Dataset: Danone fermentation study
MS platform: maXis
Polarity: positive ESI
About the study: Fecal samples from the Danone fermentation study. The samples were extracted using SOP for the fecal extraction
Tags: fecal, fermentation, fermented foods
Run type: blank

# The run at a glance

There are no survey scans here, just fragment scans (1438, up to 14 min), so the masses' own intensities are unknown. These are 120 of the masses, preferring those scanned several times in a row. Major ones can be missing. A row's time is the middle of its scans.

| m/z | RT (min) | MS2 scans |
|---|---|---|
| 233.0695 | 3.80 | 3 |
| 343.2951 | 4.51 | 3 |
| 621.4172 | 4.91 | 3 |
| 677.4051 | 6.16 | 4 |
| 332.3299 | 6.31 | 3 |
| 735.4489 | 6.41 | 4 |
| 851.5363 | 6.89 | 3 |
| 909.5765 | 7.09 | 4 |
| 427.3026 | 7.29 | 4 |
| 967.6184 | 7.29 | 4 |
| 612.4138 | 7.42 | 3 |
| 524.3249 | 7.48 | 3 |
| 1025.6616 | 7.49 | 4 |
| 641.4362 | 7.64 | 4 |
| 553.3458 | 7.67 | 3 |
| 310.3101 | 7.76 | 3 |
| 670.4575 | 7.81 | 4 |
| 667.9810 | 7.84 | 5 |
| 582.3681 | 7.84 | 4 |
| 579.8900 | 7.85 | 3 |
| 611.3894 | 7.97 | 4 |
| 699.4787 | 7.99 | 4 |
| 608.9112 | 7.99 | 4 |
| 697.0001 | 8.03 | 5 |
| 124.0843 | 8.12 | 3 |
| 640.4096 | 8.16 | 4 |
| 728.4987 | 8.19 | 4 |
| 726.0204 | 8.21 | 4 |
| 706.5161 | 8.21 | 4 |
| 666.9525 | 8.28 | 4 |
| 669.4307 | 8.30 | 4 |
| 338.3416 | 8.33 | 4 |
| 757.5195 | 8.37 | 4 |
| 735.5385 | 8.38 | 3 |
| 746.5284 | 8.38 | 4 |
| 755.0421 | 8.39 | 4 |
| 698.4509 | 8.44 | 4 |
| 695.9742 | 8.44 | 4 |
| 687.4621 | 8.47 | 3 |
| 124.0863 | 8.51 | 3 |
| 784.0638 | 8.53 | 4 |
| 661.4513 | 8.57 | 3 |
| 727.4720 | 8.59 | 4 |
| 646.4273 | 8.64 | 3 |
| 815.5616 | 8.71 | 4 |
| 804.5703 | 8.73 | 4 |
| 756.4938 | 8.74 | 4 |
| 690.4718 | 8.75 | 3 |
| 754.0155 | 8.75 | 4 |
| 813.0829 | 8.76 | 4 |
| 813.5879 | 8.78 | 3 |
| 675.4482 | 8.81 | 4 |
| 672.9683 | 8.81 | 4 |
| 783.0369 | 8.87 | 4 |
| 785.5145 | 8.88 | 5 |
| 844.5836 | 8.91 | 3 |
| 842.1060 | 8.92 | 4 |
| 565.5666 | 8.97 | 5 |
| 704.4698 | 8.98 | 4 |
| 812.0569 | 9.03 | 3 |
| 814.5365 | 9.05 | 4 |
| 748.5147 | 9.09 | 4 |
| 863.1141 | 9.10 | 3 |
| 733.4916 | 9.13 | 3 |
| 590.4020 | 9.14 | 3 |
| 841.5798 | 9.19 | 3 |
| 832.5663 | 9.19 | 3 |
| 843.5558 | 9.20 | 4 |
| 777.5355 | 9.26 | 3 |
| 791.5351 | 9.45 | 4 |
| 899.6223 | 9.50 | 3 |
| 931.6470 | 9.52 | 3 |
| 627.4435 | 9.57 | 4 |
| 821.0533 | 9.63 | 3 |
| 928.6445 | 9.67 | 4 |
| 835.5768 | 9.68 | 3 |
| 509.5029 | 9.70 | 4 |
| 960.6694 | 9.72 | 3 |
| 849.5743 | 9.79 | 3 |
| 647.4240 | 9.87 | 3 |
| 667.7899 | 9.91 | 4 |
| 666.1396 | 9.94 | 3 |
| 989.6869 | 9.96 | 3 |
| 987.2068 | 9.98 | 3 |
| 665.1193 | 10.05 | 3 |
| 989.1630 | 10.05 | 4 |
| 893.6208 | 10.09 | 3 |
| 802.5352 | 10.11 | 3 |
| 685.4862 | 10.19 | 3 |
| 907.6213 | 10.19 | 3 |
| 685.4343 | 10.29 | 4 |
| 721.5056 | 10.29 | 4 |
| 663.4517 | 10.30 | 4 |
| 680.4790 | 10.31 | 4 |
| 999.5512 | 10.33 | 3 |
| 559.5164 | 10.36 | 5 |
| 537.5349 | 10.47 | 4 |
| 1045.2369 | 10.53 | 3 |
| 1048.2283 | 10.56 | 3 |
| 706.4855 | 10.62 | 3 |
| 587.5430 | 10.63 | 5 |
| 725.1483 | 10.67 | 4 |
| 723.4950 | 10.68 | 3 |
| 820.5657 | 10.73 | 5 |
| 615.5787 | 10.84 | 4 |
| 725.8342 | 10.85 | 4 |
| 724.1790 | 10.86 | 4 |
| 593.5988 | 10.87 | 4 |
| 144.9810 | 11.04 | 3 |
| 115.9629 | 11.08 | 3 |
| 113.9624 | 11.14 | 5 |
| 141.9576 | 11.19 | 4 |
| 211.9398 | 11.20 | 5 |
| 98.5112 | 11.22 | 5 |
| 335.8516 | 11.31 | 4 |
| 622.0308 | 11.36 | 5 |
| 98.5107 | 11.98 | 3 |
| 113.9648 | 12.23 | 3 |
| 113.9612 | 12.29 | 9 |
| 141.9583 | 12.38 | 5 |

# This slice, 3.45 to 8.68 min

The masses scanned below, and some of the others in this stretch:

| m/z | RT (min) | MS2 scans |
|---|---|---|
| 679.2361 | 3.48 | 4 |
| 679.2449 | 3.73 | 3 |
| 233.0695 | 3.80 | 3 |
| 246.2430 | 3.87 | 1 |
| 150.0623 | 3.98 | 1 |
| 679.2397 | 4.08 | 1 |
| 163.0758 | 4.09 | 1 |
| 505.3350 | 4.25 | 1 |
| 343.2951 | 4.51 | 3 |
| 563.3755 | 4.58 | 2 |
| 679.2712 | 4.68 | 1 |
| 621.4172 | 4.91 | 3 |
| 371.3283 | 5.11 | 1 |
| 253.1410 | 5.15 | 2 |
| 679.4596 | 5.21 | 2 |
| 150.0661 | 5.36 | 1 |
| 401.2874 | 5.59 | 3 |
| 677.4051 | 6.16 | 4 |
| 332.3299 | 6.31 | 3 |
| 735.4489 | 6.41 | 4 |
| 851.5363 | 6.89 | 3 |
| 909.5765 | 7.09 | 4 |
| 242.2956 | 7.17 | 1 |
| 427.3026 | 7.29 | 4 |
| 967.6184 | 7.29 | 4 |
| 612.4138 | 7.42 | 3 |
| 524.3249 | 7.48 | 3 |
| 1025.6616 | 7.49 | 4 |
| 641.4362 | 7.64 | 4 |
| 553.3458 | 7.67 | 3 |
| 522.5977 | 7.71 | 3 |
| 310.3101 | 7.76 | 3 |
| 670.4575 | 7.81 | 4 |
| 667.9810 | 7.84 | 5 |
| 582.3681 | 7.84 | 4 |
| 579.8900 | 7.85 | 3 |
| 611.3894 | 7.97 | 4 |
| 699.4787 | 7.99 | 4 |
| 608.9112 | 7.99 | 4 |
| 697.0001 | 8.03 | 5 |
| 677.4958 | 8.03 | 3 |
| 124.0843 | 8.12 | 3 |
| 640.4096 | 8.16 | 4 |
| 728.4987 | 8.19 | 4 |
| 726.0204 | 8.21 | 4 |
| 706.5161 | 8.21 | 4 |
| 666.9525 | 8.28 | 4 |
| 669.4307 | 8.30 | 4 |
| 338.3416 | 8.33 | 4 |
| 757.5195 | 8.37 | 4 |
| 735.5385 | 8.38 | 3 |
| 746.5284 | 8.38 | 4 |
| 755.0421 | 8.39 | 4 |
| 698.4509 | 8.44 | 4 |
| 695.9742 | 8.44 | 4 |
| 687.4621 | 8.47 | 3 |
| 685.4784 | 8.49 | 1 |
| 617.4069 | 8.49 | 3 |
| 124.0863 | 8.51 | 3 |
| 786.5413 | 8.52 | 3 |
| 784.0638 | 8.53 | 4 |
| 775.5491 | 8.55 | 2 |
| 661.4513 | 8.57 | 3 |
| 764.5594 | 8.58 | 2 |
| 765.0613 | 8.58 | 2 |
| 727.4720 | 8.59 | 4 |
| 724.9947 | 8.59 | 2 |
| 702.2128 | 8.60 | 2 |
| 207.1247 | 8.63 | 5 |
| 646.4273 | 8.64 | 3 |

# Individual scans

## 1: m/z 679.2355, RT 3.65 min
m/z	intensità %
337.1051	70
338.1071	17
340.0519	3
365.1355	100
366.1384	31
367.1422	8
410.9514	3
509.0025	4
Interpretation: Best ion formula, uncertain: C34H40NaO13+. This ion alone may not settle the call.
Peak formulas, by exact mass: 365.1355 C20H22NaO5+

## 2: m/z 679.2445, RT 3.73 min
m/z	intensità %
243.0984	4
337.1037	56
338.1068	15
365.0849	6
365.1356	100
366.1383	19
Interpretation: Likely formula C35H34N8O5S ([M+H]+, ion C35H35N8O5S+). This scan alone may not settle the call.
Structure candidates for C35H34N8O5S [M+H]+, most likely first: 0.22 [C-]#[N+]C(=Cc1cc2c(s1)-c1ccc(N(C)CCOC(=O)NCc3ccc(COc4nc(N)nc5nc[nH]c45)cc3)cc1C2(C)C)C(=O)OC; 0.13 COC(=O)C(C#N)=Cc1cc2c(s1)-c1ccc(N(C)CCOC(=O)NCc3ccc(COc4nc(N)nc5nc[nH]c45)cc3)cc1C2(C)C; 0.65 other

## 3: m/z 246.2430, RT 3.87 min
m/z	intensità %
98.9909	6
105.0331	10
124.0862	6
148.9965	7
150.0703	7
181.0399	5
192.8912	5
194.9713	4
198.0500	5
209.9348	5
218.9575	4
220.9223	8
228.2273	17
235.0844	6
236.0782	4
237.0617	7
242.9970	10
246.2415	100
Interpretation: The ion is C14H32NO2+. This scan alone may not settle the call.

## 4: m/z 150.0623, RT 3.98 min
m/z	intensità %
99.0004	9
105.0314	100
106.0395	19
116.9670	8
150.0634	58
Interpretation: Best ion formula, uncertain: C5H9N3NaO+.

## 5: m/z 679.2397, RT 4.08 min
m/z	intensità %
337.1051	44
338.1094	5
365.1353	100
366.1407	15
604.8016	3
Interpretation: Best ion formula, uncertain: C35H35N8O5S+. This scan alone may not settle the call.
Structure candidates for C35H34N8O5S [M+H]+, most likely first: 0.09 [C-]#[N+]C(=Cc1cc2c(s1)-c1ccc(N(C)CCOC(=O)NCc3ccc(COc4nc(N)nc5nc[nH]c45)cc3)cc1C2(C)C)C(=O)OC; 0.04 COC(=O)C(C#N)=Cc1cc2c(s1)-c1ccc(N(C)CCOC(=O)NCc3ccc(COc4nc(N)nc5nc[nH]c45)cc3)cc1C2(C)C; 0.87 other

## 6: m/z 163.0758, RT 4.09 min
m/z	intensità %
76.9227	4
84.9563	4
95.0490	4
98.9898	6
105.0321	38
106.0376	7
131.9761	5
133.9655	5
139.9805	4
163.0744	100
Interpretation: Best ion formula, uncertain: C10H11O2+. This scan alone may not settle the call.

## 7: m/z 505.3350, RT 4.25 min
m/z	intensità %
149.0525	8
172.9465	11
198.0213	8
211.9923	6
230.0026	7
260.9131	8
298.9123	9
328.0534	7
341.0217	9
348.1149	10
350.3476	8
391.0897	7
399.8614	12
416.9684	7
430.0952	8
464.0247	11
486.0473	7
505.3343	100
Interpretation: The ion is C24H50NaO9+. This ion alone may not settle the call.

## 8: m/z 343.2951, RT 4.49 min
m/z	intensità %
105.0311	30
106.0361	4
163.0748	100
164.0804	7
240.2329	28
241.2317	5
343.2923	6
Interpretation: Best ion formula, uncertain: C19H39N2O3+. This scan alone may not settle the call.
Peak formulas, by exact mass: 163.0748 C10H11O2+; 240.2329 C15H30NO+; 343.2923 C19H39N2O3+ (precursor)

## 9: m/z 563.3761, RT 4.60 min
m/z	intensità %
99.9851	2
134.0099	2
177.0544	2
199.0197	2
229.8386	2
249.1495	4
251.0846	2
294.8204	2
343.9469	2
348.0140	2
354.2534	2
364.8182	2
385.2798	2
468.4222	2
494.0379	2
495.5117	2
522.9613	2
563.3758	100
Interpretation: The ion is C27H56NaO10+. This ion alone may not settle the call.

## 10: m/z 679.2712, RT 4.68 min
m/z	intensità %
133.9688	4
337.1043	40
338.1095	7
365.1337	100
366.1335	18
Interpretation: Ranked ion formulas (unconfirmed): C24H49N4O14P2+, score 0.09. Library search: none.

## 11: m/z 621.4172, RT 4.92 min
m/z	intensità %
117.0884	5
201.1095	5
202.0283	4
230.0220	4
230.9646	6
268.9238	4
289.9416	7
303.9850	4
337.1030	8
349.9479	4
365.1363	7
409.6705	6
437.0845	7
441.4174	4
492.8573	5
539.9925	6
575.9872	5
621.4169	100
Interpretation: The ion is C30H62NaO11+. This ion alone may not settle the call.

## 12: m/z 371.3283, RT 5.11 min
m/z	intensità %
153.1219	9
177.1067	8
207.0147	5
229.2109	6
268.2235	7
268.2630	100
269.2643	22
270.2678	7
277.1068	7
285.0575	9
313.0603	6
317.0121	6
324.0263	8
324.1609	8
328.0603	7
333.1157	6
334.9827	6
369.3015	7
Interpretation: Best ion formula, uncertain: C21H43N2O3+. This scan alone may not settle the call.
Peak formulas, by exact mass: 268.2630 C17H34NO+

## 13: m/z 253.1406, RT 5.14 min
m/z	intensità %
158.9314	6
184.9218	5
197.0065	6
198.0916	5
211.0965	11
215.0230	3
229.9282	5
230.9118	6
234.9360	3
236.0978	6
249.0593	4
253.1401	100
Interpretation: The ion is C12H22NaO4+. This ion alone may not settle the call.

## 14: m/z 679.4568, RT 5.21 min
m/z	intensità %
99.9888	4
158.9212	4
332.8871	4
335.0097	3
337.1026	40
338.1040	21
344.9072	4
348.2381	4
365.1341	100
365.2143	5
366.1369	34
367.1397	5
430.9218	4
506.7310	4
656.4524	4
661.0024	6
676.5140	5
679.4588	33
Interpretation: Best ion formula, uncertain: C33H68NaO12+. This ion alone may not settle the call.

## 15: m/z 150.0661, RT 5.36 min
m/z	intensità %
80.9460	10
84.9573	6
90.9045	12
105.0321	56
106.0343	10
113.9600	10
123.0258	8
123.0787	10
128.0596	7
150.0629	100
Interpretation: Likely formula C7H7N3O ([M+H]+, ion C7H8N3O+).

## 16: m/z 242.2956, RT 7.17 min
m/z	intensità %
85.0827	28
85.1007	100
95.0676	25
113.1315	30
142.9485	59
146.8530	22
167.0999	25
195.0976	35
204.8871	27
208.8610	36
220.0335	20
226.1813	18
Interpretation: No formula scored well. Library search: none.

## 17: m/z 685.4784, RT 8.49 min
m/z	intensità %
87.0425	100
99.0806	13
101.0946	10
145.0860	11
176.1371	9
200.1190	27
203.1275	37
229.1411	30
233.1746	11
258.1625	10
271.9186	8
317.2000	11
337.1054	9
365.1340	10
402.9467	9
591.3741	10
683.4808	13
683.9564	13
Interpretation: Fragments with one fitting formula: 145.0860 C7H13O3+, 99.0806 C6H11O+. No formula scored well. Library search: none.

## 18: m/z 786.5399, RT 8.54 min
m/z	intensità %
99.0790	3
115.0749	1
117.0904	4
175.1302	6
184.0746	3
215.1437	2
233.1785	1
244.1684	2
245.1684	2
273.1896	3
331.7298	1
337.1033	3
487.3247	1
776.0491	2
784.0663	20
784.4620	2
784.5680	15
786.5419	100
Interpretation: Best ion formula, uncertain: C46H77NO7P+. This scan alone may not settle the call.

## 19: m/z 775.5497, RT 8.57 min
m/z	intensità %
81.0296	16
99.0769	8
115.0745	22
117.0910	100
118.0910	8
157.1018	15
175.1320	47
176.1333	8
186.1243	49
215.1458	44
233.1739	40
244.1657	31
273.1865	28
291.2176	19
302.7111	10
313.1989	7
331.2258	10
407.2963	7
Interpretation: Fragments with one fitting formula: 157.1018 C12H13+, 117.0910 C6H13O2+. No formula scored well. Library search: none.

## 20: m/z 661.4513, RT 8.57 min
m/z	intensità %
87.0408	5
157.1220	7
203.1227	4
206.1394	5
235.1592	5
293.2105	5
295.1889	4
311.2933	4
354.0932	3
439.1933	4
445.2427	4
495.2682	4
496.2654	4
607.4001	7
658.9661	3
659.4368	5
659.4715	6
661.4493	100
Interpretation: Best ion formula, uncertain: C35H65O11+. This spectrum alone may not be enough to confirm it.

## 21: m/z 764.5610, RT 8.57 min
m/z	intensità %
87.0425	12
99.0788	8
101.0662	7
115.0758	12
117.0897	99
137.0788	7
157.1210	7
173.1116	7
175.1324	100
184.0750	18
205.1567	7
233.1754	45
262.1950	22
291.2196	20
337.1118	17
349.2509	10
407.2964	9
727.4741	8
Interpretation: Tentatively the lipid PC O-36:6 (C44H78NO7P, [M+H]+). This scan alone may not settle the call.
Peak formulas, by exact mass: 115.0758 C6H11O2+; 175.1324 C9H19O3+; 184.0750 C12H10NO+; 233.1754 C12H25O4+; 291.2196 C18H29NO2+•

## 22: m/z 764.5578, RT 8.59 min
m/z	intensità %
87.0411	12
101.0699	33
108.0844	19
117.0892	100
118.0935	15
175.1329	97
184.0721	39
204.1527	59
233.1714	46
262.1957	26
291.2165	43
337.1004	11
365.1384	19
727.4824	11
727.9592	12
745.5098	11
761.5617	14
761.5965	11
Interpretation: Best ion formula, uncertain: C44H79NO7P+.

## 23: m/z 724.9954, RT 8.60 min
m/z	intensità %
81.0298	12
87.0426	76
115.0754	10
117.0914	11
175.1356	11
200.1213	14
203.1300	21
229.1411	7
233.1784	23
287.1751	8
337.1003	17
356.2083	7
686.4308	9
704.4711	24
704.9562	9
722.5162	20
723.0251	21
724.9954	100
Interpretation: Fragments with one fitting formula: 117.0914 C6H13O2+, 115.0754 C6H11O2+. No formula scored well. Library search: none.

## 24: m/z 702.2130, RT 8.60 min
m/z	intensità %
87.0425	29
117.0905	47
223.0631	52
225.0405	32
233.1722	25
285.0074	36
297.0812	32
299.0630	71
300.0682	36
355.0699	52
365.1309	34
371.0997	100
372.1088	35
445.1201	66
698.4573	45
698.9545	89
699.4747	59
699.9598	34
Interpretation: Likely siloxane background ion. This scan alone may not settle the call.

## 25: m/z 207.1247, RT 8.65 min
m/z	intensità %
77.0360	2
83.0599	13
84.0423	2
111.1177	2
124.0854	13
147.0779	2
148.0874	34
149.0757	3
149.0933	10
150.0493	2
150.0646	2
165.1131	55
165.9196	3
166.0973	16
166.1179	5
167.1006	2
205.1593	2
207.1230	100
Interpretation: Likely formula C10H14N4O ([M+H]+, ion C10H15N4O+). This scan alone may not settle the call.
Peak formulas, by exact mass: 83.0599 C4H7N2+; 148.0874 C8H10N3+; 165.1131 C8H13N4+; 166.0973 C8H12N3O+; 207.1230 C10H15N4O+ (precursor)

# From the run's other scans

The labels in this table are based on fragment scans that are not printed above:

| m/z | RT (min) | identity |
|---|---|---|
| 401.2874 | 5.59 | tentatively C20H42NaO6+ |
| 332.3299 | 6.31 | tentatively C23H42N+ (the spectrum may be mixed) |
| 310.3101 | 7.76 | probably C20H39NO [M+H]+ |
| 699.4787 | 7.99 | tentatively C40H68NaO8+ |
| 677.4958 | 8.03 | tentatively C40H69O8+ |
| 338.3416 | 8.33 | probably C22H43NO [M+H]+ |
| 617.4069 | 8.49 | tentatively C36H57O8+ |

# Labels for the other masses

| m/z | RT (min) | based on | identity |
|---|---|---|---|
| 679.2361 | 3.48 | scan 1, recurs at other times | tentatively C34H40NaO13+ (perhaps background, or a peak's tail) |
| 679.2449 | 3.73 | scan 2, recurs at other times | probably C35H34N8O5S [M+H]+ (perhaps background, or a peak's tail) |
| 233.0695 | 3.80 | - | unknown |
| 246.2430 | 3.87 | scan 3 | probably C14H32NO2+ |
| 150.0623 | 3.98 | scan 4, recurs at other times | tentatively C5H9N3NaO+ (perhaps background, or a peak's tail) |
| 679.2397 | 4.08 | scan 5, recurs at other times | tentatively C35H35N8O5S+ (perhaps background, or a peak's tail) |
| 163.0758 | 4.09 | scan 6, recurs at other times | tentatively C10H11O2+ (perhaps background, or a peak's tail) |
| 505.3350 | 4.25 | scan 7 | probably C24H50NaO9+ |
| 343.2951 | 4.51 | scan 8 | tentatively C19H39N2O3+ |
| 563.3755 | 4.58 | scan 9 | probably C27H56NaO10+ |
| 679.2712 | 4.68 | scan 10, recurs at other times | unknown (perhaps background, or a peak's tail) |
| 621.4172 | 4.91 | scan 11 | probably C30H62NaO11+ |
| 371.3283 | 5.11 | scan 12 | tentatively C21H43N2O3+ |
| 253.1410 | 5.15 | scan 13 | probably C12H22NaO4+ |
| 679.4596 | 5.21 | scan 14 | tentatively C33H68NaO12+ |
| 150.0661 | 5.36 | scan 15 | probably C7H7N3O [M+H]+ |
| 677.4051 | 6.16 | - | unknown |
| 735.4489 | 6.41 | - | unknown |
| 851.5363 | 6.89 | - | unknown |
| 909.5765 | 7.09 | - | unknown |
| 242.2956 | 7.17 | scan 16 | unknown |
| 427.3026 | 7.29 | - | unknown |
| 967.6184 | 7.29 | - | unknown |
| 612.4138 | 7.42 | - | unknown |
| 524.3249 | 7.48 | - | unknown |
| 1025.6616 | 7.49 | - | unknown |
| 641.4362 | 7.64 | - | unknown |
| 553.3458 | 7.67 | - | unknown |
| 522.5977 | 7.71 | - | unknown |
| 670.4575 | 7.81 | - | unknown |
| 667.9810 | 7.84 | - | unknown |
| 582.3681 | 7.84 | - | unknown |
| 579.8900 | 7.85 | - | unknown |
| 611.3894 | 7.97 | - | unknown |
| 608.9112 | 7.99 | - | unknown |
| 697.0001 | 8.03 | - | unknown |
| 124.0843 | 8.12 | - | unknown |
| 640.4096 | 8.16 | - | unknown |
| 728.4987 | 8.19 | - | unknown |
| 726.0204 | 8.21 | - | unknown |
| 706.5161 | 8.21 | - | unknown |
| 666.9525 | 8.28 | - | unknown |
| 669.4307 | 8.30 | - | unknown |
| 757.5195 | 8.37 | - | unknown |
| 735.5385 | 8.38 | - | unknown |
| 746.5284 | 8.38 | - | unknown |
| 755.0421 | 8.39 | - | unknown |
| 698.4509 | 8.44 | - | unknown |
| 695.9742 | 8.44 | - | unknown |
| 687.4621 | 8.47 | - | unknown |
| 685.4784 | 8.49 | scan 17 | unknown |
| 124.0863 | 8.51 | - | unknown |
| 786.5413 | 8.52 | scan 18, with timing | tentatively C46H77NO7P+, though it may just be [M+Na]+ of the molecule that gives 764.5594 (tentatively PC O-36:6) |
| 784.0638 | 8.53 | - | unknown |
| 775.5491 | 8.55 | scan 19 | unknown |
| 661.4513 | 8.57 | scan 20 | tentatively C35H65O11+ |
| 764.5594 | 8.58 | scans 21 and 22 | tentatively PC O-36:6, C44H78NO7P [M+H]+ |
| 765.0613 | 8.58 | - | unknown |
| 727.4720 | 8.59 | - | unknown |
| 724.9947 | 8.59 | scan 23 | unknown |
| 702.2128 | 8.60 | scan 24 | probably a siloxane background ion |
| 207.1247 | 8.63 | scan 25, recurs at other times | probably C10H14N4O [M+H]+ (perhaps background, or a peak's tail) |
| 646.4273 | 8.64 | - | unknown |